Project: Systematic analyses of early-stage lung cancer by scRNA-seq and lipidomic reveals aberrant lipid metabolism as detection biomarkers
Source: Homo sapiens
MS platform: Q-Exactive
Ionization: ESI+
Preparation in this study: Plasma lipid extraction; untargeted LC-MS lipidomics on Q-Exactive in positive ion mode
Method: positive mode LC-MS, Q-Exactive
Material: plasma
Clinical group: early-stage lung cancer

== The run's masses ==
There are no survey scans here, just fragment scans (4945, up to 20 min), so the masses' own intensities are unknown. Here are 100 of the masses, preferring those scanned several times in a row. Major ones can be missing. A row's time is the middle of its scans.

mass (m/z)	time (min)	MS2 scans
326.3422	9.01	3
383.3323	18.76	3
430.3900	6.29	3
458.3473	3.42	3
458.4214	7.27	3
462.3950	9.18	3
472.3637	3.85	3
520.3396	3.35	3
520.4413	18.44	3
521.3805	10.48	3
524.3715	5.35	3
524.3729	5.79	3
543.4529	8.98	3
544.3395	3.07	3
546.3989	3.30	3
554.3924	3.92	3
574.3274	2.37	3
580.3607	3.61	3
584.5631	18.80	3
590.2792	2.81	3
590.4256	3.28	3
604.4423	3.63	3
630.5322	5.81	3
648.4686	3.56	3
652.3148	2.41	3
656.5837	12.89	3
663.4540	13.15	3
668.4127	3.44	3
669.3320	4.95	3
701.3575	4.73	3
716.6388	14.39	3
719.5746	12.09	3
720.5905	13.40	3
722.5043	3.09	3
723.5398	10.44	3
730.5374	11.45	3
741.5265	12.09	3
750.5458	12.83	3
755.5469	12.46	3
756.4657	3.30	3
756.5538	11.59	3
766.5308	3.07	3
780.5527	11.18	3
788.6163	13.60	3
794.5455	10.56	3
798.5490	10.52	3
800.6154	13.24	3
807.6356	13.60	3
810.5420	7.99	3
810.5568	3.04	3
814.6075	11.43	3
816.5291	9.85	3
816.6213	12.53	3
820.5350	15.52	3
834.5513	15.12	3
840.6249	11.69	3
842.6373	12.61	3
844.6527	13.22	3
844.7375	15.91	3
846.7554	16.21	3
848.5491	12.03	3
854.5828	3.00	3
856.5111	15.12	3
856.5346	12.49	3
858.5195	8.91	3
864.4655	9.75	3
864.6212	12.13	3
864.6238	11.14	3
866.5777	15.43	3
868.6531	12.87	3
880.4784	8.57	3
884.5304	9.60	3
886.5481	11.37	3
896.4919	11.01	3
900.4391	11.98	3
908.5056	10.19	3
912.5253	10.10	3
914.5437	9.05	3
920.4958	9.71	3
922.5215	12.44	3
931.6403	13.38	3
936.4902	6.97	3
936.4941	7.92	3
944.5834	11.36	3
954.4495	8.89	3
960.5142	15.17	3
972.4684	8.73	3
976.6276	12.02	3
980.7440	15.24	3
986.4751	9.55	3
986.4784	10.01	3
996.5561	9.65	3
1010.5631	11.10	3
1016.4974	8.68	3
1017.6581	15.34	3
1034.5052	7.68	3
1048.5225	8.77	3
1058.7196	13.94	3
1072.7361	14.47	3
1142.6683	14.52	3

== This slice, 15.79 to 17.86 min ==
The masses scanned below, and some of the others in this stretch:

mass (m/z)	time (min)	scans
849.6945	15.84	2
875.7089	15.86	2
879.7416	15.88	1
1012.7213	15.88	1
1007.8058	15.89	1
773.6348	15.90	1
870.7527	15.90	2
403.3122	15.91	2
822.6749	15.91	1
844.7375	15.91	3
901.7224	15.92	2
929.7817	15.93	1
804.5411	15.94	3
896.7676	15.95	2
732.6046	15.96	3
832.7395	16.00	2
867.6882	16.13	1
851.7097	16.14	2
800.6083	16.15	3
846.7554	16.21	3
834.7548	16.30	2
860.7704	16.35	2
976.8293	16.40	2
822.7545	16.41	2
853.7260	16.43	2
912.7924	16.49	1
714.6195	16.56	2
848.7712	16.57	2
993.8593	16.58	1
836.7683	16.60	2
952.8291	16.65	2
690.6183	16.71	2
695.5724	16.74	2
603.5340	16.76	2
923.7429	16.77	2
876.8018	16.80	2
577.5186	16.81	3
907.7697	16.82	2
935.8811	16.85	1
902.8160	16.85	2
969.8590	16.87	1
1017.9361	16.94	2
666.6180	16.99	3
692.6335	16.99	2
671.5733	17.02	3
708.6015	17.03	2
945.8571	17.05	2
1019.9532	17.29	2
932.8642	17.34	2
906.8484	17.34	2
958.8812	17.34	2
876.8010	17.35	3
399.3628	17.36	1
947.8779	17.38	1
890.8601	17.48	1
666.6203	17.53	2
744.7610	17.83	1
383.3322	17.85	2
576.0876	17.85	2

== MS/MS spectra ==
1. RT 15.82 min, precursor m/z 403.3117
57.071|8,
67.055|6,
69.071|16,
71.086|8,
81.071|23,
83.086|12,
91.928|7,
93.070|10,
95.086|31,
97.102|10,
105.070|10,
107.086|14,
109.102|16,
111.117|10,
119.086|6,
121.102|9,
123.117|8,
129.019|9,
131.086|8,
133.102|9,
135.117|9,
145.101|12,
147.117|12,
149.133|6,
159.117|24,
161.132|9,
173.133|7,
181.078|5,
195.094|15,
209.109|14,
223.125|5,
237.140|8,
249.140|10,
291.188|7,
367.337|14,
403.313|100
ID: Mass differences fit HCl to 367.337. Small ions: 133.102 C10H13+, 131.086 C10H11+, 123.117 C9H15+, 121.102 C9H13+, 119.086 C9H11+, 111.117 C8H15+, 109.102 C8H13+, 107.086 C8H11+, 105.070 C8H9+, 97.102 C7H13+, 95.086 C7H11+, 93.070 C7H9+, 83.086 C6H11+, 81.071 C6H9+, 71.086 C5H11+, 69.071 C5H9+, 67.055 C5H7+, 57.071 C4H9+. Formula candidates: C28H39N2+ 0.27. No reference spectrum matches.

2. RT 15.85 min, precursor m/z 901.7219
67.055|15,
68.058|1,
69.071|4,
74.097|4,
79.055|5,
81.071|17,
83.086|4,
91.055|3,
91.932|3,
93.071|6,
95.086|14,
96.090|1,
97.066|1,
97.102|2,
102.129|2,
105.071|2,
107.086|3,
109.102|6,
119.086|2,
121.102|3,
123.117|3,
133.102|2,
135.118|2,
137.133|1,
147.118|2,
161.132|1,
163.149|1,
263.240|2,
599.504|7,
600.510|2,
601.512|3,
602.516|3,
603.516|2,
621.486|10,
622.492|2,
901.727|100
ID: Tentative composition C57H98NaO6+.
Peak assignments:
  67.055 C5H7+
  69.071 C5H9+
  79.055 C6H7+
  81.071 C6H9+
  83.086 C6H11+
  91.055 C7H7+
  93.071 C7H9+
  95.086 C7H11+
  97.066 C6H9O+
  97.102 C7H13+
  105.071 C8H9+
  107.086 C8H11+
  109.102 C8H13+
  119.086 C9H11+
  121.102 C9H13+
  123.117 C9H15+
  133.102 C10H13+
  135.118 C10H15+
  137.133 C10H17+
  147.118 C11H15+
  161.132 C12H17+
  163.149 C12H19+
  263.240 C18H31O+
  901.727 C57H98NaO6+ precursor

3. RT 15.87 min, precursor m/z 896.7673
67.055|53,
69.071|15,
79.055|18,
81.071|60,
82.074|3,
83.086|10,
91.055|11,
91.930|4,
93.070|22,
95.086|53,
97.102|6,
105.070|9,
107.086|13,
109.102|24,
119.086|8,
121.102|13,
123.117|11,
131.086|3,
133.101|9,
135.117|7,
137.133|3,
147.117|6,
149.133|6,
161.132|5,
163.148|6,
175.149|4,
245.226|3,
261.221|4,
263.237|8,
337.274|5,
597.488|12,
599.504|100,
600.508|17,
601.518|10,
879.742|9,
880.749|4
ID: Level 3: TG 54:6 | C57H98O6 | [M+NH4]+.
Peak assignments:
  67.055 C5H7+
  69.071 C5H9+
  79.055 C6H7+
  81.071 C6H9+
  83.086 C6H11+
  91.055 C7H7+
  93.070 C7H9+
  95.086 C7H11+
  97.102 C7H13+
  105.070 C8H9+
  107.086 C8H11+
  109.102 C8H13+
  119.086 C9H11+
  121.102 C9H13+
  123.117 C9H15+
  133.101 C10H13+
  135.117 C10H15+
  147.117 C11H15+
  149.133 C11H17+
  161.132 C12H17+
  163.148 C12H19+
  175.149 C13H19+
  261.221 C18H29O+
  263.237 C18H31O+
  337.274 C21H37O3+
  597.488 C39H65O4+
  599.504 C39H67O4+
  601.518 C39H69O4+
  879.742 C57H99O6+

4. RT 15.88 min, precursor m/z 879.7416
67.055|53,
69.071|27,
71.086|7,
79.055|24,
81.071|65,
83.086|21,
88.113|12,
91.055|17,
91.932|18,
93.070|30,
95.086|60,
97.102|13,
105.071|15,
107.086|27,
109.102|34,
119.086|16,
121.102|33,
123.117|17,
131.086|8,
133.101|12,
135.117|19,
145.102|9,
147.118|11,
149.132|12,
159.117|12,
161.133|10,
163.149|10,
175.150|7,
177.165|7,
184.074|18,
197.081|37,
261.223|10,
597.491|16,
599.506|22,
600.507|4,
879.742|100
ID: Comes out with scan 3, and together they fit one molecule, C57H98O6, as [M+NH4]+ there and [M+H]+ here. The ion is then C57H99O6+.
Peak assignments:
  67.055 C5H7+
  69.071 C5H9+
  71.086 C5H11+
  79.055 C6H7+
  81.071 C6H9+
  83.086 C6H11+
  91.055 C7H7+
  93.070 C7H9+
  95.086 C7H11+
  97.102 C7H13+
  105.071 C8H9+
  107.086 C8H11+
  109.102 C8H13+
  119.086 C9H11+
  121.102 C9H13+
  123.117 C9H15+
  131.086 C10H11+
  133.101 C10H13+
  135.117 C10H15+
  145.102 C11H13+
  147.118 C11H15+
  149.132 C11H17+
  159.117 C12H15+
  161.133 C12H17+
  163.149 C12H19+
  175.150 C13H19+
  177.165 C13H21+
  197.081 C10H13O4+
  261.223 C18H29O+
  597.491 C39H65O4+
  599.506 C39H67O4+
  879.742 C57H99O6+ precursor

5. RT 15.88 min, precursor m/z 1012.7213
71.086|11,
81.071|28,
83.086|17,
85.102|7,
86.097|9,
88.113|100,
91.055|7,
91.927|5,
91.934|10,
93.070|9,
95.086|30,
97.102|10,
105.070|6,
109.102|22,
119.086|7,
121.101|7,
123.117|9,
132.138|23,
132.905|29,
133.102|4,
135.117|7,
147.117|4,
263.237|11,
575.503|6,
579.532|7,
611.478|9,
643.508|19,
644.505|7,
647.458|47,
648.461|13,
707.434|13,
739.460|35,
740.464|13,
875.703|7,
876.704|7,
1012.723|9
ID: Small ions: 135.117 C10H15+, 132.138 C7H18NO+, 123.117 C9H15+, 119.086 C9H11+, 109.102 C8H13+, 105.070 C8H9+, 97.102 C7H13+, 95.086 C7H11+, 93.070 C7H9+, 91.055 C7H7+, 88.113 C5H14N+, 86.097 C5H12N+, 85.102 C6H13+, 83.086 C6H11+, 81.071 C6H9+, 71.086 C5H11+. No formula scored well. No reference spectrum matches.

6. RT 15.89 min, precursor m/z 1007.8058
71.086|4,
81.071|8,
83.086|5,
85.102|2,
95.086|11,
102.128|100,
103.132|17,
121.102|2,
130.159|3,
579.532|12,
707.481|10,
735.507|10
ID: Small ions: 102.128 C6H16N+, 95.086 C7H11+, 83.086 C6H11+, 81.071 C6H9+. No formula scored well. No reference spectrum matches.

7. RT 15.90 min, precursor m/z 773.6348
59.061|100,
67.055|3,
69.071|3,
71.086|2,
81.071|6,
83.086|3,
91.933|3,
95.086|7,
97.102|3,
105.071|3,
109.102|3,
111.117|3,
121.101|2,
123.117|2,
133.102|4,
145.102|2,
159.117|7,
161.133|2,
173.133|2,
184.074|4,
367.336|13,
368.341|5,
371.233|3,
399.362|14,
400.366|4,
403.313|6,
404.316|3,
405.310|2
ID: Small ions: 95.086 C7H11+, 81.071 C6H9+, 59.061 C2H7N2+. No formula scored well. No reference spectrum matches.

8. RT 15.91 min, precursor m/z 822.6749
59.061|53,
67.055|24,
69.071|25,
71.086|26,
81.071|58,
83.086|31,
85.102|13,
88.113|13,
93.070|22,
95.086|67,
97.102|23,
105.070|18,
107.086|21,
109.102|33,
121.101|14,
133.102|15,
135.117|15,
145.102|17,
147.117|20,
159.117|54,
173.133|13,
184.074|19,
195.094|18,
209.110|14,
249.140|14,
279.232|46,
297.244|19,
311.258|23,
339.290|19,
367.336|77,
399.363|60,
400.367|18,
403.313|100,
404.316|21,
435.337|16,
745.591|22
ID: Tentative composition C47H93NNaO8+. Another ion of the same compound would help confirm this.
Peak assignments:
  67.055 C5H7+
  69.071 C5H9+
  71.086 C5H11+
  81.071 C6H9+
  83.086 C6H11+
  85.102 C6H13+
  88.113 C5H14N+
  93.070 C7H9+
  95.086 C7H11+
  97.102 C7H13+
  105.070 C8H9+
  107.086 C8H11+
  109.102 C8H13+
  121.101 C9H13+
  133.102 C10H13+
  135.117 C10H15+
  145.102 C11H13+
  147.117 C11H15+
  159.117 C12H15+
  173.133 C13H17+
  297.244 C18H33O3+

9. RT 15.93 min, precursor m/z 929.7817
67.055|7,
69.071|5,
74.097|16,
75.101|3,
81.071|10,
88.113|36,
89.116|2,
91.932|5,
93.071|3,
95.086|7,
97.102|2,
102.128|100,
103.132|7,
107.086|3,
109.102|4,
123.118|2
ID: Small ions: 102.128 C6H16N+, 95.086 C7H11+, 88.113 C5H14N+, 81.071 C6H9+, 74.097 C4H12N+, 67.055 C5H7+. No formula scored well. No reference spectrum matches.

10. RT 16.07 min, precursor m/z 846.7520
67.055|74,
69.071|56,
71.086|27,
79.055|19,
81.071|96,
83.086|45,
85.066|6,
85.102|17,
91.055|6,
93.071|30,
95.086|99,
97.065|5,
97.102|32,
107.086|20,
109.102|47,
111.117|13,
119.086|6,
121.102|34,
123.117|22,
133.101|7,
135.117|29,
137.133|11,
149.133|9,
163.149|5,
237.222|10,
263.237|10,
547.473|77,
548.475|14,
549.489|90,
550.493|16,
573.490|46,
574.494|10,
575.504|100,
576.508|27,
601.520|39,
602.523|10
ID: [M+NH4]+ of TG 50:3, C53H96O6 (rule-based lipid annotation). Sum composition; the individual chains are not resolved.
Peak assignments:
  67.055 C5H7+
  69.071 C5H9+
  71.086 C5H11+
  79.055 C6H7+
  81.071 C6H9+
  83.086 C6H11+
  85.066 C5H9O+
  85.102 C6H13+
  91.055 C7H7+
  93.071 C7H9+
  95.086 C7H11+
  97.065 C6H9O+
  97.102 C7H13+
  107.086 C8H11+
  109.102 C8H13+
  111.117 C8H15+
  119.086 C9H11+
  121.102 C9H13+
  123.117 C9H15+
  133.101 C10H13+
  135.117 C10H15+
  137.133 C10H17+
  149.133 C11H17+
  163.149 C12H19+
  237.222 C16H29O+
  263.237 C18H31O+
  547.473 C35H63O4+
  549.489 C35H65O4+
  573.490 C37H65O4+
  575.504 C37H67O4+
  601.520 C39H69O4+

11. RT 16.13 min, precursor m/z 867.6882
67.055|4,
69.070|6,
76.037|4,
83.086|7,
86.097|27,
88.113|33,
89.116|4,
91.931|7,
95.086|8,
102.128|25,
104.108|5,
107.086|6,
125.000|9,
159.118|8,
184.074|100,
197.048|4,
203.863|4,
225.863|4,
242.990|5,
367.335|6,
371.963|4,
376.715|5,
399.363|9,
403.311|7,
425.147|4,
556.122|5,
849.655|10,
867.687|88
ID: Comes out with scan 10, and together they fit one molecule, C53H96O6, as [M+NH4]+ there and [M+K]+ here. Without that clue: Small ions: 159.118 C12H15+, 107.086 C8H11+, 104.108 C5H14NO+, 102.128 C6H16N+, 95.086 C7H11+, 88.113 C5H14N+, 86.097 C5H12N+, 83.086 C6H11+, 69.070 C5H9+. No formula scored well. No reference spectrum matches.

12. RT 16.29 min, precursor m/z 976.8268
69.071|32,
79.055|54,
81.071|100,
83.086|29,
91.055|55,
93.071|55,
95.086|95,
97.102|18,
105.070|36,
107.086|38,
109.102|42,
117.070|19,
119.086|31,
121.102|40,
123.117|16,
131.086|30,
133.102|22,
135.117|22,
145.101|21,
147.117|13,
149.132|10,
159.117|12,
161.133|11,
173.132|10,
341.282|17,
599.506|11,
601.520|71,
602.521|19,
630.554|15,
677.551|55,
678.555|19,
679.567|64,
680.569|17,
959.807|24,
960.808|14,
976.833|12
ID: Ion C63H110NO6+, likely [M+NH4]+ of C63H106O6; structure open. Class: Glycerolipids.
Peak assignments:
  69.071 C5H9+
  79.055 C6H7+
  81.071 C6H9+
  83.086 C6H11+
  91.055 C7H7+
  93.071 C7H9+
  95.086 C7H11+
  97.102 C7H13+
  105.070 C8H9+
  107.086 C8H11+
  109.102 C8H13+
  117.070 C9H9+
  119.086 C9H11+
  121.102 C9H13+
  123.117 C9H15+
  131.086 C10H11+
  133.102 C10H13+
  135.117 C10H15+
  145.101 C11H13+
  147.117 C11H15+
  149.132 C11H17+
  159.117 C12H15+
  161.133 C12H17+
  173.132 C13H17+
  599.506 C39H67O4+
  601.520 C39H69O4+
  630.554 C40H72NO4+
  677.551 C45H73O4+
  679.567 C45H75O4+
  959.807 C63H107O6+
  960.808 C62H106NO6+
  976.833 C63H110NO6+ precursor

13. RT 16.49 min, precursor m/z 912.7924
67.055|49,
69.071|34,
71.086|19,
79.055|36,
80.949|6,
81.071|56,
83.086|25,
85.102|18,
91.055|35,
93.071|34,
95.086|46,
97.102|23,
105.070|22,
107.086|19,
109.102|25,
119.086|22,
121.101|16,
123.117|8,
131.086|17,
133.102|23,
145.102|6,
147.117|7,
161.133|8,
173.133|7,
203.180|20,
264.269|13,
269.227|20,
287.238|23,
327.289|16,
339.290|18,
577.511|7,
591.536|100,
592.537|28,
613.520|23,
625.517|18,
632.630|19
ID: Ion C58H106NO6+, likely [M+NH4]+ of C58H102O6; structure open. Class: Glycerolipids.
Peak assignments:
  67.055 C5H7+
  69.071 C5H9+
  71.086 C5H11+
  79.055 C6H7+
  81.071 C6H9+
  83.086 C6H11+
  85.102 C6H13+
  91.055 C7H7+
  93.071 C7H9+
  95.086 C7H11+
  97.102 C7H13+
  105.070 C8H9+
  107.086 C8H11+
  109.102 C8H13+
  119.086 C9H11+
  121.101 C9H13+
  123.117 C9H15+
  131.086 C10H11+
  133.102 C10H13+
  145.102 C11H13+
  147.117 C11H15+
  161.133 C12H17+
  173.133 C13H17+
  203.180 C15H23+
  264.269 C18H34N+
  269.227 C20H29+
  287.238 C20H31O+
  327.289 C20H39O3+
  339.290 C21H39O3+
  591.536 C38H71O4+
  613.520 C40H69O4+
  625.517 C41H69O4+

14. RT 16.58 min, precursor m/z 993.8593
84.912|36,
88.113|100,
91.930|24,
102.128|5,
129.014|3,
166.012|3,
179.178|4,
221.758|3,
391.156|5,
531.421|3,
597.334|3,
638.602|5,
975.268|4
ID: Ion formula C63H113N2O6+; adduct and structure open. Another ion of the same compound would help confirm this.
Peak assignments:
  88.113 C5H14N+
  102.128 C6H16N+

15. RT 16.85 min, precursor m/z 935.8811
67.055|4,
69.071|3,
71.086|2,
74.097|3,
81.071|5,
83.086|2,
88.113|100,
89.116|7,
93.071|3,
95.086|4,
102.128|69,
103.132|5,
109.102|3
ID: Small ions: 102.128 C6H16N+, 88.113 C5H14N+. No formula scored well. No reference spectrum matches.

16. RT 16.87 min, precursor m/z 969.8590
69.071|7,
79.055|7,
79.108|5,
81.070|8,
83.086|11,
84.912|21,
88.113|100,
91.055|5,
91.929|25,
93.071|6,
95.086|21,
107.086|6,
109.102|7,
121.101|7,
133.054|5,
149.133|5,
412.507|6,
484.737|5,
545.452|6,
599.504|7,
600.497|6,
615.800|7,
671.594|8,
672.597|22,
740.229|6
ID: Ion formula C61H113N2O6+; adduct and structure open. Another ion of the same compound would help confirm this.
Peak assignments:
  69.071 C5H9+
  79.055 C6H7+
  81.070 C6H9+
  83.086 C6H11+
  88.113 C5H14N+
  91.055 C7H7+
  93.071 C7H9+
  95.086 C7H11+
  107.086 C8H11+
  109.102 C8H13+
  121.101 C9H13+
  149.133 C11H17+
  545.452 C30H61N2O6+
  600.497 C38H66NO4+
  671.594 C39H79N2O6+
  672.597 C43H78NO4+

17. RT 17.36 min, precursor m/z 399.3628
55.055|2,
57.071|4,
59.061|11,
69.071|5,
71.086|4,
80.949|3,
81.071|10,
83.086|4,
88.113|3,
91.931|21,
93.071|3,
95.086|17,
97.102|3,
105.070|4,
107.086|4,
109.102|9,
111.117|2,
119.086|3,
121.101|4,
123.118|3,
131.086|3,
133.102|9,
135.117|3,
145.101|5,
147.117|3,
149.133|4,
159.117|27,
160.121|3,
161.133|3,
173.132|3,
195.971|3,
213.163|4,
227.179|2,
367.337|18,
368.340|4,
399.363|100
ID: Tentative composition C28H47O+. Class: Steroids and steroid derivatives.
Candidates for C28H46O [M+H]+, with the chance of each:
  COC1CCC2(C)C(=CC=C3C2CCC2(C)C3CCC2C(C)CCCC(C)C)C1, p=0.10
  CCC(C)CCCC(C)C1CCC2C3=CCC4CC(=O)CCC4(C)C3CCC21C, p=0.03
  none of these, p=0.87
Peak assignments:
  55.055 C4H7+
  57.071 C4H9+
  69.071 C5H9+
  71.086 C5H11+
  81.071 C6H9+
  83.086 C6H11+
  93.071 C7H9+
  95.086 C7H11+
  97.102 C7H13+
  105.070 C8H9+
  107.086 C8H11+
  109.102 C8H13+
  111.117 C8H15+
  119.086 C9H11+
  121.101 C9H13+
  123.118 C9H15+
  131.086 C10H11+
  133.102 C10H13+
  135.117 C10H15+
  145.101 C11H13+
  147.117 C11H15+
  149.133 C11H17+
  159.117 C12H15+
  161.133 C12H17+
  173.132 C13H17+
  227.179 C17H23+
  367.337 C27H43+
  399.363 C28H47O+ precursor

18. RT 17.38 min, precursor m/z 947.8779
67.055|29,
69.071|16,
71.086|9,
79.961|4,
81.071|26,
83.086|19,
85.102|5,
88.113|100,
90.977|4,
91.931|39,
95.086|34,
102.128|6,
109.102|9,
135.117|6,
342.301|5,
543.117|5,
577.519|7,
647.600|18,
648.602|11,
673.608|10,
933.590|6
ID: Ion formula C59H115N2O6+; adduct and structure open. Another ion of the same compound would help confirm this.
Peak assignments:
  67.055 C5H7+
  69.071 C5H9+
  71.086 C5H11+
  81.071 C6H9+
  83.086 C6H11+
  85.102 C6H13+
  88.113 C5H14N+
  95.086 C7H11+
  102.128 C6H16N+
  109.102 C8H13+
  135.117 C10H15+
  342.301 C20H40NO3+
  673.608 C39H81N2O6+

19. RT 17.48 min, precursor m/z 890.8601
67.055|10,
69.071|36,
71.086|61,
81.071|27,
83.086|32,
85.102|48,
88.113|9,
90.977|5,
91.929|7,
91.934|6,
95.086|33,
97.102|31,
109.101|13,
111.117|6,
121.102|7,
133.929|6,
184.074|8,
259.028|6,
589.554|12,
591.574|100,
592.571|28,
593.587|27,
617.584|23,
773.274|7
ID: Ion formula C57H112NO5+; adduct and structure open. Class: Glycerolipids.
Peak assignments:
  67.055 C5H7+
  69.071 C5H9+
  71.086 C5H11+
  81.071 C6H9+
  83.086 C6H11+
  85.102 C6H13+
  95.086 C7H11+
  97.102 C7H13+
  109.101 C8H13+
  111.117 C8H15+
  121.102 C9H13+
  589.554 C39H73O3+
  591.574 C39H75O3+
  592.571 C38H74NO3+
  593.587 C39H77O3+

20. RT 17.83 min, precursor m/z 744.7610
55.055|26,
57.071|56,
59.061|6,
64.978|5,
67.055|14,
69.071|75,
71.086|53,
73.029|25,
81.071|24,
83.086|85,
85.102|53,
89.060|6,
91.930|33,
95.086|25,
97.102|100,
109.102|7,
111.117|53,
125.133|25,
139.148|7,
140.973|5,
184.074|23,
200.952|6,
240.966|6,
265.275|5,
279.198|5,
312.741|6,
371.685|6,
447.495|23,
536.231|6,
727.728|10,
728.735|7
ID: Tentative composition C50H98NO2+.
Peak assignments:
  55.055 C4H7+
  57.071 C4H9+
  67.055 C5H7+
  69.071 C5H9+
  71.086 C5H11+
  73.029 C3H5O2+
  81.071 C6H9+
  83.086 C6H11+
  85.102 C6H13+
  95.086 C7H11+
  97.102 C7H13+
  109.102 C8H13+
  111.117 C8H15+
  125.133 C9H17+
  139.148 C10H19+
  447.495 C32H63+
  728.735 C49H94NO2+

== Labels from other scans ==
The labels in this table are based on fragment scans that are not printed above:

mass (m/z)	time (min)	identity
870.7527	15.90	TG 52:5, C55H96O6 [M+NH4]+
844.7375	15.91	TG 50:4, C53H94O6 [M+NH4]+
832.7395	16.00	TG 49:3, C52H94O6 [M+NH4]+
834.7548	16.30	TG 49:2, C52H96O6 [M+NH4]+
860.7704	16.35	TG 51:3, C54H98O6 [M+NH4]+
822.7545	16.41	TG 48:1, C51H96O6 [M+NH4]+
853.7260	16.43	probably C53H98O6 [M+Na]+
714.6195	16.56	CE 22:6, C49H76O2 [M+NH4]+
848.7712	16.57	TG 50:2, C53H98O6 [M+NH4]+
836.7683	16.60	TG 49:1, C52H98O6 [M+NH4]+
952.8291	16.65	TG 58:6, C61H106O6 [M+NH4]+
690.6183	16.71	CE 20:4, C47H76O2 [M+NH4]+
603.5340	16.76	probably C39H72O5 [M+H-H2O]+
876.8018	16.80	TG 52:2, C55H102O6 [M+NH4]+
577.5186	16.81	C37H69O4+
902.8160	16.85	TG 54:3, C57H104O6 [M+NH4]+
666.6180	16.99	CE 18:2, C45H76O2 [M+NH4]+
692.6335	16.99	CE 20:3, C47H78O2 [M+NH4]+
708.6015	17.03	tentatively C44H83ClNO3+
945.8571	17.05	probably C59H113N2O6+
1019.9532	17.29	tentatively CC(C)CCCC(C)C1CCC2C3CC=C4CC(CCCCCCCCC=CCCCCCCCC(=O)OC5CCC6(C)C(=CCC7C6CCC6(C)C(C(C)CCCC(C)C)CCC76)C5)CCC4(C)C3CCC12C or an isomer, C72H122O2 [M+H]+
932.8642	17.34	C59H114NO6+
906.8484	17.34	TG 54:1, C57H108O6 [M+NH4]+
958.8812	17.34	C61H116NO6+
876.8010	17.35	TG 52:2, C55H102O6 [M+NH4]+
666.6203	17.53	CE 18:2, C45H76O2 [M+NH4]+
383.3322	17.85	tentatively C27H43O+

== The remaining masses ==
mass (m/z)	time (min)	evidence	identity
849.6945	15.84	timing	probably [M+Na]+ of the molecule that gives 844.7375 (TG 50:4)
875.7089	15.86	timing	probably [M+Na]+ of the molecule that gives 870.7527 (TG 52:5)
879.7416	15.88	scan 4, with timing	probably [M+H]+ of the molecule that gives 896.7676 (TG 54:6)
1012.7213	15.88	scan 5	unknown
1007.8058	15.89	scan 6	unknown
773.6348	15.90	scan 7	unknown
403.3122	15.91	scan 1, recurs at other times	unknown (perhaps background, or a peak's tail)
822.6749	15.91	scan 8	tentatively C47H93NNaO8+
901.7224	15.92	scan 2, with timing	probably [M+Na]+ of the molecule that gives 896.7676 (TG 54:6)
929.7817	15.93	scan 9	unknown
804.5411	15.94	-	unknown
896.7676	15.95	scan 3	TG 54:6, C57H98O6 [M+NH4]+
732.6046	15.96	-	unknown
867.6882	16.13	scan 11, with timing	probably [M+K]+ of the molecule that gives 846.7554 (TG 50:3)
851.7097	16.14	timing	probably [M+Na]+ of the molecule that gives 846.7554 (TG 50:3)
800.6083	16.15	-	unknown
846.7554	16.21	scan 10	TG 50:3, C53H96O6 [M+NH4]+
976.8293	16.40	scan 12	probably C63H106O6 [M+NH4]+
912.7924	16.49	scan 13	probably C58H102O6 [M+NH4]+
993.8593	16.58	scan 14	probably C63H113N2O6+
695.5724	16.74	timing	probably [M+Na]+ of the molecule that gives 690.6183 (CE 20:4)
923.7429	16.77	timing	probably [M+K]+ of the molecule that gives 902.8160 (TG 54:3)
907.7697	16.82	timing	probably [M+Na]+ of the molecule that gives 902.8160 (TG 54:3)
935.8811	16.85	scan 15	unknown
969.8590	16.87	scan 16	probably C61H113N2O6+
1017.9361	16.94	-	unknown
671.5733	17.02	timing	probably [M+Na]+ of the molecule that gives 666.6180 (CE 18:2)
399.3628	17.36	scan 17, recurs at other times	tentatively C28H47O+ (perhaps background, or a peak's tail)
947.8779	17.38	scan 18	probably C59H115N2O6+
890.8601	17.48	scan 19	C57H112NO5+
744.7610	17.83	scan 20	tentatively C50H98NO2+
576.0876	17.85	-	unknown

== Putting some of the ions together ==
- At 15.90 min, 2 masses probably come from one molecule, TG 52:5 (C55H96O6): 870.7527 [M+NH4]+ and 875.7089 [M+Na]+.
- At 15.91 min, 2 masses probably come from one molecule, TG 50:4 (C53H94O6): 844.7375 [M+NH4]+ and 849.6945 [M+Na]+.
- At 15.95 min, 3 masses probably come from one molecule, TG 54:6 (C57H98O6): 896.7676 [M+NH4]+, 879.7416 [M+H]+ and 901.7224 [M+Na]+.
- At 16.21 min, 3 masses probably come from one molecule, TG 50:3 (C53H96O6): 846.7554 [M+NH4]+, 851.7097 [M+Na]+ and 867.6882 [M+K]+.
- At 16.71 min, 2 masses probably come from one molecule, CE 20:4 (C47H76O2): 690.6183 [M+NH4]+ and 695.5724 [M+Na]+.
- At 16.85 min, 3 masses probably come from one molecule, TG 54:3 (C57H104O6): 902.8160 [M+NH4]+, 907.7697 [M+Na]+ and 923.7429 [M+K]+.
- At 16.99 min, 2 masses probably come from one molecule, CE 18:2 (C45H76O2): 666.6180 [M+NH4]+ and 671.5733 [M+Na]+.